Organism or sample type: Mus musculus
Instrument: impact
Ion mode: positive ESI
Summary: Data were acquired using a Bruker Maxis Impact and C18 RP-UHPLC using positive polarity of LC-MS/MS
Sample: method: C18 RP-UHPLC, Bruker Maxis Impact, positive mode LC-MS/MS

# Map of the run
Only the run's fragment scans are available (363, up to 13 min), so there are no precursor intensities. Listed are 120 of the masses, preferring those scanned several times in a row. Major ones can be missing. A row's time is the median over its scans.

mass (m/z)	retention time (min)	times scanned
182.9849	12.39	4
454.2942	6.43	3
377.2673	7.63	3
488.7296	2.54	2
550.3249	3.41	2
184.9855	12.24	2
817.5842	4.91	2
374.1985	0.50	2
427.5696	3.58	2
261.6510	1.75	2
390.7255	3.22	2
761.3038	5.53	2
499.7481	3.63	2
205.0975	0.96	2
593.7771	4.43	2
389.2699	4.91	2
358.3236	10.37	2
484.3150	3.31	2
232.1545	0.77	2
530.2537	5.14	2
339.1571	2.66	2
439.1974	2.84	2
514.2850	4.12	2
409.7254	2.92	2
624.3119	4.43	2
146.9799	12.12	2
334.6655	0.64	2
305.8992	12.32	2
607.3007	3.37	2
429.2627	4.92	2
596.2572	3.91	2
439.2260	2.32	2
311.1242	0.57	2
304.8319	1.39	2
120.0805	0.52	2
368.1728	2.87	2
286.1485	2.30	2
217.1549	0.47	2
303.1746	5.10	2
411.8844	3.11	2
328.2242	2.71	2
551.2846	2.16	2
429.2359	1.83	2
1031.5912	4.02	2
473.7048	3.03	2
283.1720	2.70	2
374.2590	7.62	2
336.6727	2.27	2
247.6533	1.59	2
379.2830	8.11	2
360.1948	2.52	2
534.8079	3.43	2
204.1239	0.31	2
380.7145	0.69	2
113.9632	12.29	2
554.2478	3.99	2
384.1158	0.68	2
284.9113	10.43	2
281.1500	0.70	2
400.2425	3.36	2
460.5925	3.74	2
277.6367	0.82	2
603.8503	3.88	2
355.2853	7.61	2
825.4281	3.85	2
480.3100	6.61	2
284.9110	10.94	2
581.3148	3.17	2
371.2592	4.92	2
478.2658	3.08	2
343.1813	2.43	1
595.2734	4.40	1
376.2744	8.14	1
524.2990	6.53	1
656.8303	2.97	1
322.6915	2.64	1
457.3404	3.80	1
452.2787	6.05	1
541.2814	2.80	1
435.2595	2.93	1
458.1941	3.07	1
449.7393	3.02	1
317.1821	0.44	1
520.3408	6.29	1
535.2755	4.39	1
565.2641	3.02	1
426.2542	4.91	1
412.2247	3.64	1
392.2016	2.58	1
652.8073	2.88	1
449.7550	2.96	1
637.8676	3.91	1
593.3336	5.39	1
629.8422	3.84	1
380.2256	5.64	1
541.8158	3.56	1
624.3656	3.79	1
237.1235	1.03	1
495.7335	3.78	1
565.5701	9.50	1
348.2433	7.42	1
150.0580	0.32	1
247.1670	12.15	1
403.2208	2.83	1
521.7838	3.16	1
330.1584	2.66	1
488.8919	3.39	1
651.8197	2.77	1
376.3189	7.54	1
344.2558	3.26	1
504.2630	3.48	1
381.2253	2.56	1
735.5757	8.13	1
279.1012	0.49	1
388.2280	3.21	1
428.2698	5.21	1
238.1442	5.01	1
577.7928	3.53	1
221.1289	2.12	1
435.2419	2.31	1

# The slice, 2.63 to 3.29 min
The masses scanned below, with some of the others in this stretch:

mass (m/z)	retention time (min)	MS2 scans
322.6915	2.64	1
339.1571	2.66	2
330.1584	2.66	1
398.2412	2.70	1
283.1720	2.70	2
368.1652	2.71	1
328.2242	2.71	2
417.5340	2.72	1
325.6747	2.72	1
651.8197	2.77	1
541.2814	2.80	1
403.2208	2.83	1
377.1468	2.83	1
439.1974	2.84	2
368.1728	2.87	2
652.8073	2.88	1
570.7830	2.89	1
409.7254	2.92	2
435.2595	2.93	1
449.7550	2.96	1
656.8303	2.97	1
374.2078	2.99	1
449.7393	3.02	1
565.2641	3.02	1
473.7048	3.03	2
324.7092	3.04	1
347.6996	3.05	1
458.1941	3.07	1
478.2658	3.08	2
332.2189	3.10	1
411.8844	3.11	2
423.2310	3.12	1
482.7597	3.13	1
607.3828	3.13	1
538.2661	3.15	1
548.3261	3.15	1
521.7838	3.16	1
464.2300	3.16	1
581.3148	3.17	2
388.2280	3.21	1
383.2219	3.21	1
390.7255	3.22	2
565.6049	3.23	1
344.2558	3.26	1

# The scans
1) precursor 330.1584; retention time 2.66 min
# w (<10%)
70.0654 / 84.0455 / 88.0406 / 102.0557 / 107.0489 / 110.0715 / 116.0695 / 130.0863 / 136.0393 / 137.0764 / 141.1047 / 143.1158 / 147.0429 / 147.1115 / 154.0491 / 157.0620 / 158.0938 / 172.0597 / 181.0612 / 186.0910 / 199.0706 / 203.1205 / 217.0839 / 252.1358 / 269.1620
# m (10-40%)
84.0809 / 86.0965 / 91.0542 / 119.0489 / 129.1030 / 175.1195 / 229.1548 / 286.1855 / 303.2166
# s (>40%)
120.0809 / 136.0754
Low-mass fragments fit 136.0754 C8H10NO+, 130.0863 C6H12NO2+, 91.0542 C7H7+, 86.0965 C5H12N+, 84.0809 C5H10N+. Formula: undetermined. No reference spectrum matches.

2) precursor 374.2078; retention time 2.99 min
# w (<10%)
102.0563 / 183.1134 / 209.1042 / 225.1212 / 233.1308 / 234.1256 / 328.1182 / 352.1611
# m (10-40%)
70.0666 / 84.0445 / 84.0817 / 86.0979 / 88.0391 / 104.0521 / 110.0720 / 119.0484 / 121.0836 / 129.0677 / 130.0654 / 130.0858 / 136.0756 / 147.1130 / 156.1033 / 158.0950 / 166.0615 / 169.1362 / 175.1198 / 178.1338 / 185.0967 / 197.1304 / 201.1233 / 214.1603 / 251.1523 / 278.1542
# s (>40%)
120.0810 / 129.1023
Ion formula probably C20H28N3O4+. Another ion of the same compound would help confirm this.
Fragment ions:
278.1542: C19H20NO+
251.1523: C14H21NO3+•
201.1233: C9H17N2O3+
185.0967: C13H13O+
183.1134: C9H15N2O2+
178.1338: C10H16N3+
166.0615: C7H8N3O2+
147.1130: C6H15N2O2+
136.0756: C8H10NO+
130.0858: C6H12NO2+
130.0654: C9H8N+
119.0484: C8H7O+
110.0720: C5H8N3+
88.0391: C3H6NO2+
84.0445: C4H6NO+

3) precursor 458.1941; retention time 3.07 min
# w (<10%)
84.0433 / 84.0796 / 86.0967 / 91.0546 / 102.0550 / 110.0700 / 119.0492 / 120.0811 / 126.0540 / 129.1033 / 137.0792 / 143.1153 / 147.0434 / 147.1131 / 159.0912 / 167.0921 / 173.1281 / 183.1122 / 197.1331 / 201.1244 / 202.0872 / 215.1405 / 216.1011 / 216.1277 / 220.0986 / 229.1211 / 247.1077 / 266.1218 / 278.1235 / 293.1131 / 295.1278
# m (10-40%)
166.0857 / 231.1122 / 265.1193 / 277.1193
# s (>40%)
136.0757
Tentatively Tyr-Glu-Phe, NC(Cc1ccc(O)cc1)C(=O)NC(CCC(=O)O)C(=O)NC(Cc1ccccc1)C(=O)O or a related isomer (C23H27N3O7, [M+H]+).
Fragment ions:
293.1131: C14H17N2O5+
277.1193: C14H17N2O4+
231.1122: C13H15N2O2+
166.0857: C9H12NO2+
136.0757: C8H10NO+
119.0492: C8H7O+
102.0550: C4H8NO2+
86.0967: C5H12N+

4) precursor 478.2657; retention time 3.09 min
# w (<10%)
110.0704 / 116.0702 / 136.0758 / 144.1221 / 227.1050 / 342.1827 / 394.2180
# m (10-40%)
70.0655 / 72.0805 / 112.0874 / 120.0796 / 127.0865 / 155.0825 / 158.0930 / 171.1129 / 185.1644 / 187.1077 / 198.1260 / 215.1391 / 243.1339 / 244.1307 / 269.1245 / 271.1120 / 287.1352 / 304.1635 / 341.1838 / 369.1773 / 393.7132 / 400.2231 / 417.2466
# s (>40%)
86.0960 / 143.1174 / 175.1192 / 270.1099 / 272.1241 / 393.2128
Ion formula probably C21H37N5NaO6+. Another ion of the same compound would help confirm this.
Fragment ions:
417.2466: C20H34N4NaO4+ (CH3NO2 lost)
393.2128: C19H29N4O5+
341.1838: C18H26N2NaO3+
304.1635: C14H23N3NaO3+
270.1099: C14H17NNaO3+
244.1307: C13H19NNaO2+
243.1339: C11H19N2O4+
215.1391: C10H19N2O3+
198.1260: C12H17NNa+
187.1077: C8H15N2O3+
185.1644: C10H21N2O+
175.1192: C6H15N4O2+
171.1129: C8H15N2O2+
143.1174: C7H15N2O+
136.0758: C8H10NO+
127.0865: C6H11N2O+
116.0702: C5H10NO2+
112.0874: C5H10N3+
110.0704: C5H8N3+
86.0960: C5H12N+
72.0805: C4H10N+
70.0655: C4H8N+

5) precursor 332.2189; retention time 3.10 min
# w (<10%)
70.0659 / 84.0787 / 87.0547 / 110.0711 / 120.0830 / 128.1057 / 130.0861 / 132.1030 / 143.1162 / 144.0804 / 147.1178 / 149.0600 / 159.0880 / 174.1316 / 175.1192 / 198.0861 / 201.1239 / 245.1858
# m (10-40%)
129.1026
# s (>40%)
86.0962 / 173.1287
Ion C15H30N3O5+, likely [M+H]+ of C15H29N3O5; structure open. Likely class: Carboxylic acids and derivatives.
Fragment ions:
173.1287: C8H17N2O2+
87.0547: C3H7N2O+
86.0962: C5H12N+
70.0659: C4H8N+
Chance of each structure for C15H29N3O5 [M+H]+:
0.16 Ser-Ile-Ile, CCC(C)C(NC(=O)C(NC(=O)C(N)CO)C(C)CC)C(=O)O
0.10 Ser-Ile-Leu, CCC(C)C(NC(=O)C(N)CO)C(=O)NC(CC(C)C)C(=O)O
0.04 Ser-Leu-Leu, CC(C)CC(NC(=O)C(CC(C)C)NC(=O)C(N)CO)C(=O)O
0.04 Ser-Leu-Ile, CCC(C)C(NC(=O)C(CC(C)C)NC(=O)C(N)CO)C(=O)O
0.66 other

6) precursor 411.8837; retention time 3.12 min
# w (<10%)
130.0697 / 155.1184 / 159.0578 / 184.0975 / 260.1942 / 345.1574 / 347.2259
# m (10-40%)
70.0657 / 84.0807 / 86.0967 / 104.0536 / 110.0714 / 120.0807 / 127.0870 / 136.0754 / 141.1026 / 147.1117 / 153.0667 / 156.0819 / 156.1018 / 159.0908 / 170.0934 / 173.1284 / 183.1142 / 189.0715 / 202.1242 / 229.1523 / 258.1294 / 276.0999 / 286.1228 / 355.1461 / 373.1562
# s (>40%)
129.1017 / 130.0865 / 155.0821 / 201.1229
Low-mass fragments fit 173.1284 C8H17N2O2+, 159.0908 C10H11N2+, 156.1018 C8H14NO2+, 155.1184 C8H15N2O+, 141.1026 C7H13N2O+, 136.0754 C8H10NO+, 130.0865 C6H12NO2+, 127.0870 C6H11N2O+, 86.0967 C5H12N+, 84.0807 C5H10N+, 70.0657 C4H8N+. Formula: undetermined. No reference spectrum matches.

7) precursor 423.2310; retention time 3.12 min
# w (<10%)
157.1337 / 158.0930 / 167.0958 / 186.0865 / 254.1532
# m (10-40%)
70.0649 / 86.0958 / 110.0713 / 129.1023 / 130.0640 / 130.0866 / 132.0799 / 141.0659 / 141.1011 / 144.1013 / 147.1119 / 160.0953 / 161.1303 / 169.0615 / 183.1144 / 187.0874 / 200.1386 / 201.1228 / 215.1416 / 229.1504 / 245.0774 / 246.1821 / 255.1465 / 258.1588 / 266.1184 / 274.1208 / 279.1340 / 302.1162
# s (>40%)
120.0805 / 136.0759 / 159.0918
Low-mass fragments fit 159.0918 C10H11N2+, 157.1337 C8H17N2O+, 147.1119 C6H15N2O2+, 141.0659 C6H9N2O2+, 136.0759 C8H10NO+, 132.0799 C9H10N+, 130.0866 C6H12NO2+, 110.0713 C5H8N3+, 86.0958 C5H12N+, 70.0649 C4H8N+. Formula: undetermined. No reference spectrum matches.

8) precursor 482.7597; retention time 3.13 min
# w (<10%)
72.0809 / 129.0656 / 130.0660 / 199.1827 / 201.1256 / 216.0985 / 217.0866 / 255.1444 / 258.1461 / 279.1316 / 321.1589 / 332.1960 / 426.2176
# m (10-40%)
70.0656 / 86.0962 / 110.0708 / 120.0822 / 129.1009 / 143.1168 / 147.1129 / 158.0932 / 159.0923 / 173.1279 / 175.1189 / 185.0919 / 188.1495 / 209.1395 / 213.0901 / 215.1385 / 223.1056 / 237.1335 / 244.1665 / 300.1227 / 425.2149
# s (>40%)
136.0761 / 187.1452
Low-mass fragments fit 147.1129 C6H15N2O2+, 136.0761 C8H10NO+, 129.0656 C5H9N2O2+, 110.0708 C5H8N3+, 86.0962 C5H12N+, 72.0809 C4H10N+, 70.0656 C4H8N+. Formula: undetermined. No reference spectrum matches.

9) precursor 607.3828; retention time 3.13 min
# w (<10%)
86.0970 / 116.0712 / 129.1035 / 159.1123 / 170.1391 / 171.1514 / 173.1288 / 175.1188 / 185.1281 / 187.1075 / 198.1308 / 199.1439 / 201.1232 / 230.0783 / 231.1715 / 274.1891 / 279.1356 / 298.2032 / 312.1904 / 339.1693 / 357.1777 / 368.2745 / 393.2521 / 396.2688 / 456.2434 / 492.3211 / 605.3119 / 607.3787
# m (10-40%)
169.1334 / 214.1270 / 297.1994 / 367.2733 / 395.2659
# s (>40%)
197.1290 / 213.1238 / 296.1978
Tentatively CC(C)C(NC(=O)C1CCCN1)C(=O)NC(C(=O)NC(C(=O)N1CCCC1C(=O)N1CCCC1C(=O)O)C(C)C)C(C)C or a related isomer (C30H50N6O7, [M+H]+). Likely class: Polypeptides.
Fragment ions:
607.3787: precursor
395.2659: C20H35N4O4+
367.2733: C24H35N2O+
312.1904: C15H26N3O4+
213.1238: C10H17N2O3+
199.1439: C10H19N2O2+
197.1290: C10H17N2O2+
187.1075: C8H15N2O3+
169.1334: C9H17N2O+
159.1123: C7H15N2O2+
116.0712: C5H10NO2+

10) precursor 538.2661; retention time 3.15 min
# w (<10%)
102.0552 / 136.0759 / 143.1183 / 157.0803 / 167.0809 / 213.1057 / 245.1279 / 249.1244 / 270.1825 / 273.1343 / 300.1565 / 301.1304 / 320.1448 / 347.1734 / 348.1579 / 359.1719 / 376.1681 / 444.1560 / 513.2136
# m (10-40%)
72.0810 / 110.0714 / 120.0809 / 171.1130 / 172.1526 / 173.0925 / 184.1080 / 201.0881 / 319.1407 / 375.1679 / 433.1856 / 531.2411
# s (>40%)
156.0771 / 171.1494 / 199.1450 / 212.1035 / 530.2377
Low-mass fragments fit 171.1494 C9H19N2O+, 143.1183 C7H15N2O+, 136.0759 C8H10NO+, 102.0552 C4H8NO2+, 72.0810 C4H10N+. Formula: undetermined. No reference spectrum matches.

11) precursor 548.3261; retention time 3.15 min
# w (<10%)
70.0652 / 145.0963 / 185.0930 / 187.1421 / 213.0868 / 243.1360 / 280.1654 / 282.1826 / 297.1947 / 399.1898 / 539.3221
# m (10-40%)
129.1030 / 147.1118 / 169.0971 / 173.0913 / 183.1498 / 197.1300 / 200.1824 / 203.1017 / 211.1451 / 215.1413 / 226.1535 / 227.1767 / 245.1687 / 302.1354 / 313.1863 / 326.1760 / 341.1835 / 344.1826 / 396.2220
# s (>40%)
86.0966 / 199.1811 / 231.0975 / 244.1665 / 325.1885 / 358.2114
Ion formula probably C27H50NO8S+. This spectrum alone may not be enough to confirm it. Some main peaks are unassigned, so the spectrum may be mixed.

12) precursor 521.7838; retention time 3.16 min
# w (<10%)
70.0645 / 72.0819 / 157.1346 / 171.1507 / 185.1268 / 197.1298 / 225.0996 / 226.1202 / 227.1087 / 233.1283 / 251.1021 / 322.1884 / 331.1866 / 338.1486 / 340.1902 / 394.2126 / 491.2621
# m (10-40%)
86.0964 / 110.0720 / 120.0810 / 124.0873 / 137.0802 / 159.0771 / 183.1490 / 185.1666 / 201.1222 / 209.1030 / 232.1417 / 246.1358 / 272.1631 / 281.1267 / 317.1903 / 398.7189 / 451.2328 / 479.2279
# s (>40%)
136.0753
Low-mass fragments fit 86.0964 C5H12N+, 70.0645 C4H8N+. Formula: undetermined. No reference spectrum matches.

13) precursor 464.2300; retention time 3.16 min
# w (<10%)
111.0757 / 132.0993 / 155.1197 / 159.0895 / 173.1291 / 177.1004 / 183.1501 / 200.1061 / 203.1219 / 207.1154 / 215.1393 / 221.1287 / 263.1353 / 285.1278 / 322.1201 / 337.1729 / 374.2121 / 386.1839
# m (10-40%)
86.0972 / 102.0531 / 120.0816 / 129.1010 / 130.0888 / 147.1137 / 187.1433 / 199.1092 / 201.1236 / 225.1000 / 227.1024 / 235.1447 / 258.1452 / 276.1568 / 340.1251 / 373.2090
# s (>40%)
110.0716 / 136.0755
Ion formula probably C25H30N5O4+.
Fragment ions:
373.2090: C19H27N5O3+•
285.1278: C21H17O+
276.1568: C14H20N4O2+•
258.1452: C11H20N3O4+
235.1447: C13H19N2O2+
227.1024: C10H15N2O4+
221.1287: C12H17N2O2+
215.1393: C10H19N2O3+
201.1236: C9H17N2O3+
200.1061: C13H14NO+
199.1092: C12H13N3+•
187.1433: C9H19N2O2+
173.1291: C8H17N2O2+
136.0755: C8H10NO+
110.0716: C5H8N3+
86.0972: C5H12N+

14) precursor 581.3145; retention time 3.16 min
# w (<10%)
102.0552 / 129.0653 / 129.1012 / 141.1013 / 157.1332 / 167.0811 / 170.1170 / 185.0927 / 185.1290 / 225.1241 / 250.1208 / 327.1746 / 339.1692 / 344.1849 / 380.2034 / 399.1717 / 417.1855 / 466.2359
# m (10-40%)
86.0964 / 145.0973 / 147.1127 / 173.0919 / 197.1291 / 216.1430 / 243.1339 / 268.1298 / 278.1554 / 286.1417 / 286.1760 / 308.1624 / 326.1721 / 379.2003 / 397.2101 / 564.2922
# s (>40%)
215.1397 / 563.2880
Low-mass fragments fit 173.0919 C7H13N2O3+, 157.1332 C8H17N2O+, 147.1127 C6H15N2O2+, 145.0973 C6H13N2O2+, 102.0552 C4H8NO2+, 86.0964 C5H12N+. Formula: undetermined. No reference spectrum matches.

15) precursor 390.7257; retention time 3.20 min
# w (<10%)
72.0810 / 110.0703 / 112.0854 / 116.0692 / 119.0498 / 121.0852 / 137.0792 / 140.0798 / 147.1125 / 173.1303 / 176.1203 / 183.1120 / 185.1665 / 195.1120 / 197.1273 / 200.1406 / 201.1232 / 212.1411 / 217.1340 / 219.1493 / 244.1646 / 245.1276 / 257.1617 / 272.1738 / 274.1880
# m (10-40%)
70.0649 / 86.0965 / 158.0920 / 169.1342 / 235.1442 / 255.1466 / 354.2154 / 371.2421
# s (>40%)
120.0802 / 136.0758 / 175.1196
Low-mass fragments fit 158.0920 C6H12N3O2+, 136.0758 C8H10NO+, 86.0965 C5H12N+, 72.0810 C4H10N+, 70.0649 C4H8N+. Formula: undetermined. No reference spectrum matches.

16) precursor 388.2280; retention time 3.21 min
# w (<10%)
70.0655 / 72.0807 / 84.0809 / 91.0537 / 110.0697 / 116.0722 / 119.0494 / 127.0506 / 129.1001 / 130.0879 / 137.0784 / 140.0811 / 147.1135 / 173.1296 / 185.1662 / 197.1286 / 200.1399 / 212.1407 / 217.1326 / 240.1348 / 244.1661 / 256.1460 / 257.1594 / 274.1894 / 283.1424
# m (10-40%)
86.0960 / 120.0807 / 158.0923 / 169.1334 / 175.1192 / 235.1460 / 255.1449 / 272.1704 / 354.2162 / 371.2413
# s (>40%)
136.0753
Low-mass fragments fit 169.1334 C9H17N2O+, 158.0923 C6H12N3O2+, 86.0960 C5H12N+, 72.0807 C4H10N+. Formula: undetermined. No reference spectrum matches.

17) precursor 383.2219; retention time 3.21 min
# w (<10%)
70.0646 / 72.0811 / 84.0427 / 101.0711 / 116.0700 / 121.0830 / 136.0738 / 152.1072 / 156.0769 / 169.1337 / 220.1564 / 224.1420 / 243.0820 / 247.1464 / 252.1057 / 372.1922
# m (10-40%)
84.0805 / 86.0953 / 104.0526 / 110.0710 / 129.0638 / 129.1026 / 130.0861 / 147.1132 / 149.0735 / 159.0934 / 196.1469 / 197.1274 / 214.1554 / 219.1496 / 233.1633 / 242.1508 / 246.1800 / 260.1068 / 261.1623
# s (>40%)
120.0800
Low-mass fragments fit 169.1337 C9H17N2O+, 152.1072 C9H14NO+, 130.0861 C6H12NO2+, 116.0700 C5H10NO2+, 110.0710 C5H8N3+, 101.0711 C4H9N2O+, 84.0805 C5H10N+, 72.0811 C4H10N+, 70.0646 C4H8N+. Formula: undetermined. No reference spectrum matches.

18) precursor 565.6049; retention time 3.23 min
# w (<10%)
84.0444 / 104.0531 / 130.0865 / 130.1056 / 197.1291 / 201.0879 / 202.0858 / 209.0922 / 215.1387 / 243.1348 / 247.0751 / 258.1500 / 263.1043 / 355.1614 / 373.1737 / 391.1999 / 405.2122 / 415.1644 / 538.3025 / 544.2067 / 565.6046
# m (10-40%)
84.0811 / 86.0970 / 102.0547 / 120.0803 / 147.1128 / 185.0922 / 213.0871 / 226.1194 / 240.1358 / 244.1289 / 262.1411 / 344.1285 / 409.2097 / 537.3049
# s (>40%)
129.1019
Low-mass fragments fit 147.1128 C6H15N2O2+, 130.0865 C6H12NO2+, 102.0547 C4H8NO2+, 86.0970 C5H12N+, 84.0811 C5H10N+, 84.0444 C4H6NO+. Ranked ion formulas (unconfirmed): C37H77N2O+, score 0.08. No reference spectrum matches.

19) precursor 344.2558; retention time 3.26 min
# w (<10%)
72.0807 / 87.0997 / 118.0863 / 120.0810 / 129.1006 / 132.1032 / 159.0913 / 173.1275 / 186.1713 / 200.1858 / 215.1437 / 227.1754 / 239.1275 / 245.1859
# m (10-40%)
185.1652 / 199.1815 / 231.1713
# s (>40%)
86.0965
Tentatively Leu-Ile-Val, CCC(C)C(NC(=O)C(N)CC(C)C)C(=O)NC(C(=O)O)C(C)C or a related isomer (C17H33N3O4, [M+H]+).
Fragment ions:
245.1859: C12H25N2O3+ (C5H9NO lost)
185.1652: C10H21N2O+
118.0863: C5H12NO2+
86.0965: C5H12N+

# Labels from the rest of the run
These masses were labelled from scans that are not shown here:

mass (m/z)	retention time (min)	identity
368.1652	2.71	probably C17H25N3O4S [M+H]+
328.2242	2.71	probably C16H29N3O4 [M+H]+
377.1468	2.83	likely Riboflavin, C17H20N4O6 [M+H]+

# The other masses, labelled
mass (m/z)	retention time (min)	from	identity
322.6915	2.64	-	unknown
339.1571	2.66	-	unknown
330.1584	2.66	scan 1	unknown
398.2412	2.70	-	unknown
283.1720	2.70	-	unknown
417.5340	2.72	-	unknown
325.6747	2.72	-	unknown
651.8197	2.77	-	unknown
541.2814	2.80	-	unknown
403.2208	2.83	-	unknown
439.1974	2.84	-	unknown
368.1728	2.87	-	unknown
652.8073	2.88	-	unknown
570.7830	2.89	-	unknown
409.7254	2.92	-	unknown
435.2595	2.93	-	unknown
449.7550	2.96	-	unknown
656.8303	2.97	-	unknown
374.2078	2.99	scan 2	tentatively C20H28N3O4+
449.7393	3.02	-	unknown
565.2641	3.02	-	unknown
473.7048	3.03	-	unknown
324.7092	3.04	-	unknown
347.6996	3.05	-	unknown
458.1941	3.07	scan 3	tentatively Tyr-Glu-Phe or an isomer, C23H27N3O7 [M+H]+
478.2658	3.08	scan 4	tentatively C21H37N5NaO6+
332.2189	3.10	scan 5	probably C15H29N3O5 [M+H]+
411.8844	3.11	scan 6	unknown
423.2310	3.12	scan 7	unknown
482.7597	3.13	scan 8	unknown
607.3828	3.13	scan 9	tentatively CC(C)C(NC(=O)C1CCCN1)C(=O)NC(C(=O)NC(C(=O)N1CCCC1C(=O)N1CCCC1C(=O)O)C(C)C)C(C)C or an isomer, C30H50N6O7 [M+H]+
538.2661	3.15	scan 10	unknown
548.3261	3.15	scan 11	tentatively C27H50NO8S+ (the spectrum may be mixed)
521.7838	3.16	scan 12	unknown
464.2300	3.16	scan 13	tentatively C25H30N5O4+
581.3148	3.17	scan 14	unknown
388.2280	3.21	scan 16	unknown
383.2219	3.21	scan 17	unknown
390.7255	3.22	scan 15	unknown
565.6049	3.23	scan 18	unknown
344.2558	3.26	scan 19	tentatively Leu-Ile-Val or an isomer, C17H33N3O4 [M+H]+